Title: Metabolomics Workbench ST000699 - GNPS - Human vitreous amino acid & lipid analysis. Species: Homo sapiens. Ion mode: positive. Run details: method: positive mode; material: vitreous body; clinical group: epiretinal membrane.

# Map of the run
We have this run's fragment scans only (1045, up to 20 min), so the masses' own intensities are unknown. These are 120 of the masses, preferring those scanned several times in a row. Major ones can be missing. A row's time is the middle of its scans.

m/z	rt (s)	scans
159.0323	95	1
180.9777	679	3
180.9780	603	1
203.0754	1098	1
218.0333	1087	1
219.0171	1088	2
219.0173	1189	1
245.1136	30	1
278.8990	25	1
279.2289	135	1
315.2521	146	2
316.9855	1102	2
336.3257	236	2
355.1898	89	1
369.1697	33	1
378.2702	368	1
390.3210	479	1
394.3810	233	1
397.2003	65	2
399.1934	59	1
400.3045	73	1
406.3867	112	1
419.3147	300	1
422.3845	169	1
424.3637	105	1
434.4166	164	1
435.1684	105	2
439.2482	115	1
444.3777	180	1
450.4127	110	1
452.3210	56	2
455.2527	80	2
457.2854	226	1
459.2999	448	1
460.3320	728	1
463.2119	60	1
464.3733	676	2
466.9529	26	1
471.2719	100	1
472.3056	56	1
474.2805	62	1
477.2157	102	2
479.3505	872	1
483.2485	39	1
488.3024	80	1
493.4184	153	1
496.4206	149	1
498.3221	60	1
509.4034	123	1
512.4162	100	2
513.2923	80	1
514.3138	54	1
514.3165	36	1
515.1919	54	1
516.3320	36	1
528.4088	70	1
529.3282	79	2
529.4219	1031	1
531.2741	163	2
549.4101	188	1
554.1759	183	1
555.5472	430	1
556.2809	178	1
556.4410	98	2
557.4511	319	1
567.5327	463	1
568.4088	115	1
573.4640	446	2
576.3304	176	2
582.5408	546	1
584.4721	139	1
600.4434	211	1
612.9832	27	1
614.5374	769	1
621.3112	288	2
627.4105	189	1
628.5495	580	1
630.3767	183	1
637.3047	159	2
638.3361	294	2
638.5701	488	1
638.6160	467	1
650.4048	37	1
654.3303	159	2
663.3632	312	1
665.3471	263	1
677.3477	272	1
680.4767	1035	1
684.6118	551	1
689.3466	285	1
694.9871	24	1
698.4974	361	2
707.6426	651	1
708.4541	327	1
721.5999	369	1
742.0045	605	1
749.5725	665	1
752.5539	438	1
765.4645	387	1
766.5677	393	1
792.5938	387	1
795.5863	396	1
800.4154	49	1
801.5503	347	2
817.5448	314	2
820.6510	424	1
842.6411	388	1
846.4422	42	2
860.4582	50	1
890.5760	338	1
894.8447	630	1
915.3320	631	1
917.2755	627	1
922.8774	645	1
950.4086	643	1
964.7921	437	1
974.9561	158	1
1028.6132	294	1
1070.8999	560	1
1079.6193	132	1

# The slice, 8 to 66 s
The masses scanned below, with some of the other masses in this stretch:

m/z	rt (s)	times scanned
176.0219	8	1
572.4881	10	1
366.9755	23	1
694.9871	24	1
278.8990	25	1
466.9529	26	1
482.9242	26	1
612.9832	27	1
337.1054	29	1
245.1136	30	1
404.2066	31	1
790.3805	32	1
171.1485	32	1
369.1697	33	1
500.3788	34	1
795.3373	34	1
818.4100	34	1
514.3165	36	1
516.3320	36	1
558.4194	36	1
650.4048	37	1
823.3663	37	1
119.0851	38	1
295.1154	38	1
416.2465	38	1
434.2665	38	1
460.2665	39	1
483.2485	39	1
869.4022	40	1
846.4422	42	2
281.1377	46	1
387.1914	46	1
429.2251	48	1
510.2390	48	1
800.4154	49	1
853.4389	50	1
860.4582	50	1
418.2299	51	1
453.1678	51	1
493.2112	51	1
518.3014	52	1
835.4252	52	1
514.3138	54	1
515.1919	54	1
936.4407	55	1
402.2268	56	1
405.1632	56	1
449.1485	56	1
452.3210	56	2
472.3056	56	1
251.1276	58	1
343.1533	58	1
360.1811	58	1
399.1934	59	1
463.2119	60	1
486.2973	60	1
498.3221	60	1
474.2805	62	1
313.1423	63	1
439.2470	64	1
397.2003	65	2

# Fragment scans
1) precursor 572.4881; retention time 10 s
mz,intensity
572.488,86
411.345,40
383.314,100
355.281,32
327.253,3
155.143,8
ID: Level 3: TG 30:0 | C33H62O6 | [M+NH4]+.
Fragment ions: m/z 572.488 C33H66NO6+ (precursor); m/z 411.345 C25H47O4+; m/z 383.314 C23H43O4+; m/z 155.143 C10H19O+

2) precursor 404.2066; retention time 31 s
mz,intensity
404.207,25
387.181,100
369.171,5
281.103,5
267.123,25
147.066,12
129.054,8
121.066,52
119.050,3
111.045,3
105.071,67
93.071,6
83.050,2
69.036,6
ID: Ion C22H30NO6+, likely [M+NH4]+ of C22H26O6; structure open. Confidence 0.99.
Possible structures for C22H26O6 [M+NH4]+ (probability): Cc1ccc(C2OC3COC(c4ccc(C)cc4)OC3C(C(O)CO)O2)cc1 (0.47); Cc1cccc(C2OC3COC(c4cccc(C)c4)OC3C(C(O)CO)O2)c1 (0.06); Cc1ccccc1C1OC2COC(c3ccccc3C)OC2C(C(O)CO)O1 (0.05); Cc1ccc(C2OCC(C3OC(c4ccc(C)cc4)OC3C(O)CO)O2)cc1 (0.04); other (0.38)
Fragment ions: m/z 404.207 C22H30NO6+ (precursor); m/z 387.181 C22H27O6+; m/z 369.171 C22H25O5+; m/z 281.103 C14H17O6+; m/z 267.123 C14H19O5+; m/z 147.066 C6H11O4+; m/z 129.054 C6H9O3+; m/z 121.066 C8H9O+

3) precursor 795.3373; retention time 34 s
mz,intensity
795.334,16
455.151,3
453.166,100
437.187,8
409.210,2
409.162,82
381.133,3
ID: Comes out with scan 2, and together they fit one molecule, C22H26O6, as [M+NH4]+ there and [2M+Na]+ here. The ion is then C44H52NaO12+.
Fragment ions: m/z 795.334 C44H52NaO12+ (precursor); m/z 453.166 C27H26NaO5+; m/z 437.187 C31H26NaO+

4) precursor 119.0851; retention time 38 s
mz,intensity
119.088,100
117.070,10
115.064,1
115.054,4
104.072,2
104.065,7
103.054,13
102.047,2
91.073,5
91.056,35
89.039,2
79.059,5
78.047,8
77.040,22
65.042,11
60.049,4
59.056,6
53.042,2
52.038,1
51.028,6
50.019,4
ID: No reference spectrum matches. No confident formula. Small ions: 117.070 C9H9+, 103.054 C8H7+, 77.040 C6H5+.

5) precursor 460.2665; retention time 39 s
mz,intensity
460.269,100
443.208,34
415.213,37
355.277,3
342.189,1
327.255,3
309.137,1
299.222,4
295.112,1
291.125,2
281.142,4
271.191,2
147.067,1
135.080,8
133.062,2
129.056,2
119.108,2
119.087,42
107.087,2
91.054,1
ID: Best ion formula, uncertain: C26H38NO6+. Confidence 0.59.
Fragment ions: m/z 460.269 C26H38NO6+ (precursor); m/z 415.213 C24H31O6+; m/z 299.222 C17H31O4+; m/z 271.191 C15H27O4+; m/z 135.080 C9H11O+; m/z 119.087 C9H11+

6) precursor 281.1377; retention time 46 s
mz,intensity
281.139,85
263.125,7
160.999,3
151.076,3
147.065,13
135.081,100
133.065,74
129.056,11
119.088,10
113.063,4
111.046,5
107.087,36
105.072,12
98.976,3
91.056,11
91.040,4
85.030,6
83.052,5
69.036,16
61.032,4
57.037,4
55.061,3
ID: Composition C15H21O5+; not identified further. Confidence 0.99.
Fragment ions: m/z 281.139 C15H21O5+ (precursor); m/z 147.065 C6H11O4+; m/z 135.081 C9H11O+; m/z 133.065 C9H9O+; m/z 129.056 C6H9O3+

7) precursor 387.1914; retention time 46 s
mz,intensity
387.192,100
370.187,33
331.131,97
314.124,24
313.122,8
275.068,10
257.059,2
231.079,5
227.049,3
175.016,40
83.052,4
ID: Best ion formula, uncertain: C21H27N2O5+. Another ion of the same compound would help confirm this. Confidence 0.64.
Fragment ions: m/z 387.192 C21H27N2O5+ (precursor); m/z 370.187 C21H26N2O4+•; m/z 331.131 C17H19N2O5+; m/z 275.068 C13H11N2O5+

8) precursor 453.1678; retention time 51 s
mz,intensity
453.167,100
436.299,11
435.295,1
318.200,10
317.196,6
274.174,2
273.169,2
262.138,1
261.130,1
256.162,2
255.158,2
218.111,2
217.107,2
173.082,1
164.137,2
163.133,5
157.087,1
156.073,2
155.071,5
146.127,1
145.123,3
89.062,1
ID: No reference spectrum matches. No confident formula. Small ions: 163.133 C8H19O3+, 145.123 C8H17O2+.

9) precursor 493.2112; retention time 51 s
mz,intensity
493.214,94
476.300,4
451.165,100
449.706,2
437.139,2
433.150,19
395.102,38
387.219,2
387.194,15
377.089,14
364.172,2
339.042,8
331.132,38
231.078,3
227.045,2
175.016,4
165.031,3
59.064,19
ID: Best ion formula, uncertain: C22H39O8P2+. Another ion of the same compound would help confirm this. Confidence 0.61.
Fragment ions: m/z 493.214 C22H39O8P2+ (precursor); m/z 451.165 C19H33O8P2+; m/z 395.102 C15H25O8P2+; m/z 339.042 C11H17O8P2+

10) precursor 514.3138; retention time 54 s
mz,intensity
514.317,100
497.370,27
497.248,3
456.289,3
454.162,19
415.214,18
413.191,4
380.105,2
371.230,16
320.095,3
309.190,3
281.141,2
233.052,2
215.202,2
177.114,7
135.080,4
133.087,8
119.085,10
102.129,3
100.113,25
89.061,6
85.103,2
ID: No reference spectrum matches. No confident formula. Small ions: 119.085 C9H11+, 100.113 C6H14N+.

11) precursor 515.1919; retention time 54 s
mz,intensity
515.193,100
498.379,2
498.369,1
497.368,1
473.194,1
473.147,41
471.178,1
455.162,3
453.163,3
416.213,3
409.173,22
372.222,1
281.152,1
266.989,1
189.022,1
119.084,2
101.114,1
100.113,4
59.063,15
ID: Best ion formula, uncertain: C22H38NaO8P2+. Another ion of the same compound would help confirm this. Confidence 0.67.
Fragment ions: m/z 515.193 C22H38NaO8P2+ (precursor); m/z 473.147 C19H32NaO8P2+

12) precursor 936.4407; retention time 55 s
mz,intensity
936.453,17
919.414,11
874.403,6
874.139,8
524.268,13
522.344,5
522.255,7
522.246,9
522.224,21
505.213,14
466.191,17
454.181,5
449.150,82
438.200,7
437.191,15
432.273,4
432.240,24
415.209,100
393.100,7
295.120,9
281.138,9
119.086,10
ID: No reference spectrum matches. No confident formula. Mass differences fit NH3 to 919.414. Small ions: 119.086 C9H11+.

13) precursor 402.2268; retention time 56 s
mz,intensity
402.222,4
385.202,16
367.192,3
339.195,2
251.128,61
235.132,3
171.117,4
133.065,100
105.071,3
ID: Best ion formula, uncertain: C23H32NO5+. Confidence 0.67.
Fragment ions: m/z 385.202 C23H29O5+; m/z 251.128 C14H19O4+; m/z 133.065 C9H9O+

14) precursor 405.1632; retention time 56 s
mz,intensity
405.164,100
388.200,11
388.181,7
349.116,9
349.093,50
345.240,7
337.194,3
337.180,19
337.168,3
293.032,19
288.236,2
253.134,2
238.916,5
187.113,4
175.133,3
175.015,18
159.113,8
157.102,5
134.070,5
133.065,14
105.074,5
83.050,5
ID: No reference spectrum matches. No confident formula. Small ions: 157.102 C12H13+, 83.050 C5H7O+.

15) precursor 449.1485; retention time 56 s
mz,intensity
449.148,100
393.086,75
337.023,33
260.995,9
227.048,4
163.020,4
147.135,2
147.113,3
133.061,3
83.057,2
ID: Best ion formula, uncertain: C19H31O8P2+. A better scan would help confirm this. Confidence 0.71.
Possible structures for C19H30O8P2 [M+H]+ (probability): CC(C)(C)c1ccc(OP2(=O)OCC3(COP(=O)(O)OC3)CO2)c(C(C)(C)C)c1 (0.32); other (0.68)
Fragment ions: m/z 449.148 C19H31O8P2+ (precursor); m/z 393.086 C15H23O8P2+; m/z 337.023 C11H15O8P2+; m/z 260.995 C5H11O8P2+

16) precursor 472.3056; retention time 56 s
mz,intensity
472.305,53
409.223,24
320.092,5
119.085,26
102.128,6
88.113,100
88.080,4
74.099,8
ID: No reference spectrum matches. Candidate ion formulas, none certain: C28H42NO5+, score 0.47. Small ions: 102.128 C6H16N+, 88.113 C5H14N+.

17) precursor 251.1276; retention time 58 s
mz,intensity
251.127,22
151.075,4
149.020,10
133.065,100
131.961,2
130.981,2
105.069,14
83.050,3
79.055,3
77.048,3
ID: Ion C14H19O4+, likely [M+H]+ of C14H18O4; structure open. Confidence 0.81.
Fragment ions: m/z 251.127 C14H19O4+ (precursor); m/z 133.065 C9H9O+

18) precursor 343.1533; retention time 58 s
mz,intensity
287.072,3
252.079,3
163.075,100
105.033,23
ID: Composition C20H23O5+; not identified further. Confidence 1.00.
Fragment ions: m/z 163.075 C10H11O2+; m/z 105.033 C7H5O+

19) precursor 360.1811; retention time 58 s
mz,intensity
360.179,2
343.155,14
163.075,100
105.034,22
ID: [M+NH4]+ of C20H22O5; a weak lead is Di(propylene glycol) dibenzoate, CC(COCC(C)OC(=O)c1ccccc1)OC(=O)c1ccccc1 or something close to it. Confidence 0.58.
Possible structures for C20H22O5 [M+NH4]+ (probability): Di(propylene glycol) dibenzoate, CC(COCC(C)OC(=O)c1ccccc1)OC(=O)c1ccccc1 (0.40); 3-(3-benzoyloxypropoxy)propyl benzoate, O=C(OCCCOCCCOC(=O)c1ccccc1)c1ccccc1 (0.08); 2-(2-benzoyloxypropoxy)propyl benzoate, CC(COC(=O)c1ccccc1)OCC(C)OC(=O)c1ccccc1 (0.04); 2-(1-benzoyloxypropan-2-yloxy)propyl benzoate, CC(COC(=O)c1ccccc1)OC(C)COC(=O)c1ccccc1 (0.03); other (0.45)
Fragment ions: m/z 360.179 C20H26NO5+ (precursor); m/z 343.155 C20H23O5+; m/z 163.075 C10H11O2+; m/z 105.034 C7H5O+

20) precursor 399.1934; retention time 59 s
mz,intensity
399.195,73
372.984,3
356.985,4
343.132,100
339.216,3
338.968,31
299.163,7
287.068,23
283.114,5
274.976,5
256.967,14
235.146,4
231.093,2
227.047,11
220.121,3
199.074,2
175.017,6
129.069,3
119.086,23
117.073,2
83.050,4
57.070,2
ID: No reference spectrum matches. No confident formula. Mass differences fit C4H8 to 343.132. Small ions: 119.086 C9H11+.

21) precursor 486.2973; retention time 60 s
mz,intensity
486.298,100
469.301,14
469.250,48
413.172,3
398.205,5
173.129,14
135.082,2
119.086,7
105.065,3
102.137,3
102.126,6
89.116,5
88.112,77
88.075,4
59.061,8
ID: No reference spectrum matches. No confident formula. Small ions: 119.086 C9H11+, 88.112 C5H14N+, 88.075 C4H10NO+, 59.061 C2H7N2+.

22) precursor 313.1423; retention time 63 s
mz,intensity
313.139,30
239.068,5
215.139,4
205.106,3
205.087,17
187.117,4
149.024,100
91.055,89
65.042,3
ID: [M+H]+ of C19H20O4: Benzyl butyl phthalate, CCCCOC(=O)c1ccccc1C(=O)OCc1ccccc1, or an isomer much like it. Confidence 0.96.
Possible structures for C19H20O4 [M+H]+ (probability): Benzyl butyl phthalate, CCCCOC(=O)c1ccccc1C(=O)OCc1ccccc1 (0.42); other (0.58)
Fragment ions: m/z 205.087 C12H13O3+; m/z 149.024 C8H5O3+; m/z 91.055 C7H7+

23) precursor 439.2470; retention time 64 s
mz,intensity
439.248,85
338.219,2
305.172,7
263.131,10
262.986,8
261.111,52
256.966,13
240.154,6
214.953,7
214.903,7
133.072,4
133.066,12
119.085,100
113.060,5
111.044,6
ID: Best ion formula, uncertain: C27H35O5+. Confidence 0.57.
Fragment ions: m/z 439.248 C27H35O5+ (precursor); m/z 261.111 C15H17O4+; m/z 133.066 C9H9O+; m/z 119.085 C9H11+; m/z 113.060 C6H9O2+; m/z 111.044 C6H7O2+

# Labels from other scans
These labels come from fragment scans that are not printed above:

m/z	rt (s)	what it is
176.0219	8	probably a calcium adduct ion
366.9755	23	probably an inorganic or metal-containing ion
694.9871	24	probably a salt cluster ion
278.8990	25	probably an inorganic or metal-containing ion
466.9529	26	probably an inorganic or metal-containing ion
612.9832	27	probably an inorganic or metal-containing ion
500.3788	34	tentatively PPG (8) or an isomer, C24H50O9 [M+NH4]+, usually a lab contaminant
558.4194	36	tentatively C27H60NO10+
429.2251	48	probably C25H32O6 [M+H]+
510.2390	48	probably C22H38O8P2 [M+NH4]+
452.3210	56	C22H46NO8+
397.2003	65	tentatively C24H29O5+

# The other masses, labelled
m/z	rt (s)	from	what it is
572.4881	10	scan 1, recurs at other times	TG 30:0, C33H62O6 [M+NH4]+ (perhaps background, or a peak's tail)
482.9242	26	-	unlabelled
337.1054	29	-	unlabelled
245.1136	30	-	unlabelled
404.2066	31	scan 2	probably C22H26O6 [M+NH4]+
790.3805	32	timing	probably [2M+NH4]+ of the molecule that gives 404.2066 (C22H26O6)
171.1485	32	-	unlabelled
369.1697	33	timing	probably [M+H-H2O]+ of the molecule that gives 404.2066 (C22H26O6)
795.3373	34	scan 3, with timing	probably [2M+Na]+ of the molecule that gives 404.2066 (C22H26O6)
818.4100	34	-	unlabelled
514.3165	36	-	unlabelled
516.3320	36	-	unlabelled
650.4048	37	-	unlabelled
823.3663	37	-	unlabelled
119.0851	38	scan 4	unlabelled
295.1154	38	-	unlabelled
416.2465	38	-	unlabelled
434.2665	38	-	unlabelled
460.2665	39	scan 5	tentatively C26H38NO6+
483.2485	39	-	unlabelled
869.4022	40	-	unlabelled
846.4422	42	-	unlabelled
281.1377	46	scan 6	C15H21O5+
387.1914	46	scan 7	tentatively C21H27N2O5+
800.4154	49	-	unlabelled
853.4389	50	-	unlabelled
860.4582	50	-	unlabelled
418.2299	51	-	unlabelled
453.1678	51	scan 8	unlabelled
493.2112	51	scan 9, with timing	probably [M+H]+ of the molecule that gives 510.2390 (C22H38O8P2)
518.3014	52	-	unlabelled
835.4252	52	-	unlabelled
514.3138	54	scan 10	unlabelled
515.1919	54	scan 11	tentatively C22H38NaO8P2+
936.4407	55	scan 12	unlabelled
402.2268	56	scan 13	tentatively C23H32NO5+
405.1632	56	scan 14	unlabelled
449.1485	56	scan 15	tentatively C19H31O8P2+
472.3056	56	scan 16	unlabelled
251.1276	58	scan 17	probably C14H18O4 [M+H]+
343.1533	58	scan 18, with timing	probably [M+H]+ of the molecule that gives 360.1811 (tentatively Di(propylene glycol) dibenzoate or an isomer), usually a lab contaminant
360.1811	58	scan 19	tentatively Di(propylene glycol) dibenzoate or an isomer, C20H22O5 [M+NH4]+, usually a lab contaminant
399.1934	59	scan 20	unlabelled
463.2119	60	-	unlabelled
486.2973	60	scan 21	unlabelled
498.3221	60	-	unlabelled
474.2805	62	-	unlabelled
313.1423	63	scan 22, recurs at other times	Benzyl butyl phthalate or an isomer, C19H20O4 [M+H]+, usually a lab contaminant (perhaps background, or a peak's tail)
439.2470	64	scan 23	tentatively C27H35O5+

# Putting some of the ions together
- At 31 s, 4 masses probably come from one molecule, C22H26O6: 404.2066 [M+NH4]+, 369.1697 [M+H-H2O]+, 795.3373 [2M+Na]+ and 790.3805 [2M+NH4]+.
- At 48 s, 2 masses probably come from one molecule, C22H38O8P2: 510.2390 [M+NH4]+ and 493.2112 [M+H]+.
- At 58 s, 2 masses probably come from one molecule, tentatively Di(propylene glycol) dibenzoate or an isomer (C20H22O5), usually a lab contaminant: 360.1811 [M+NH4]+ and 343.1533 [M+H]+.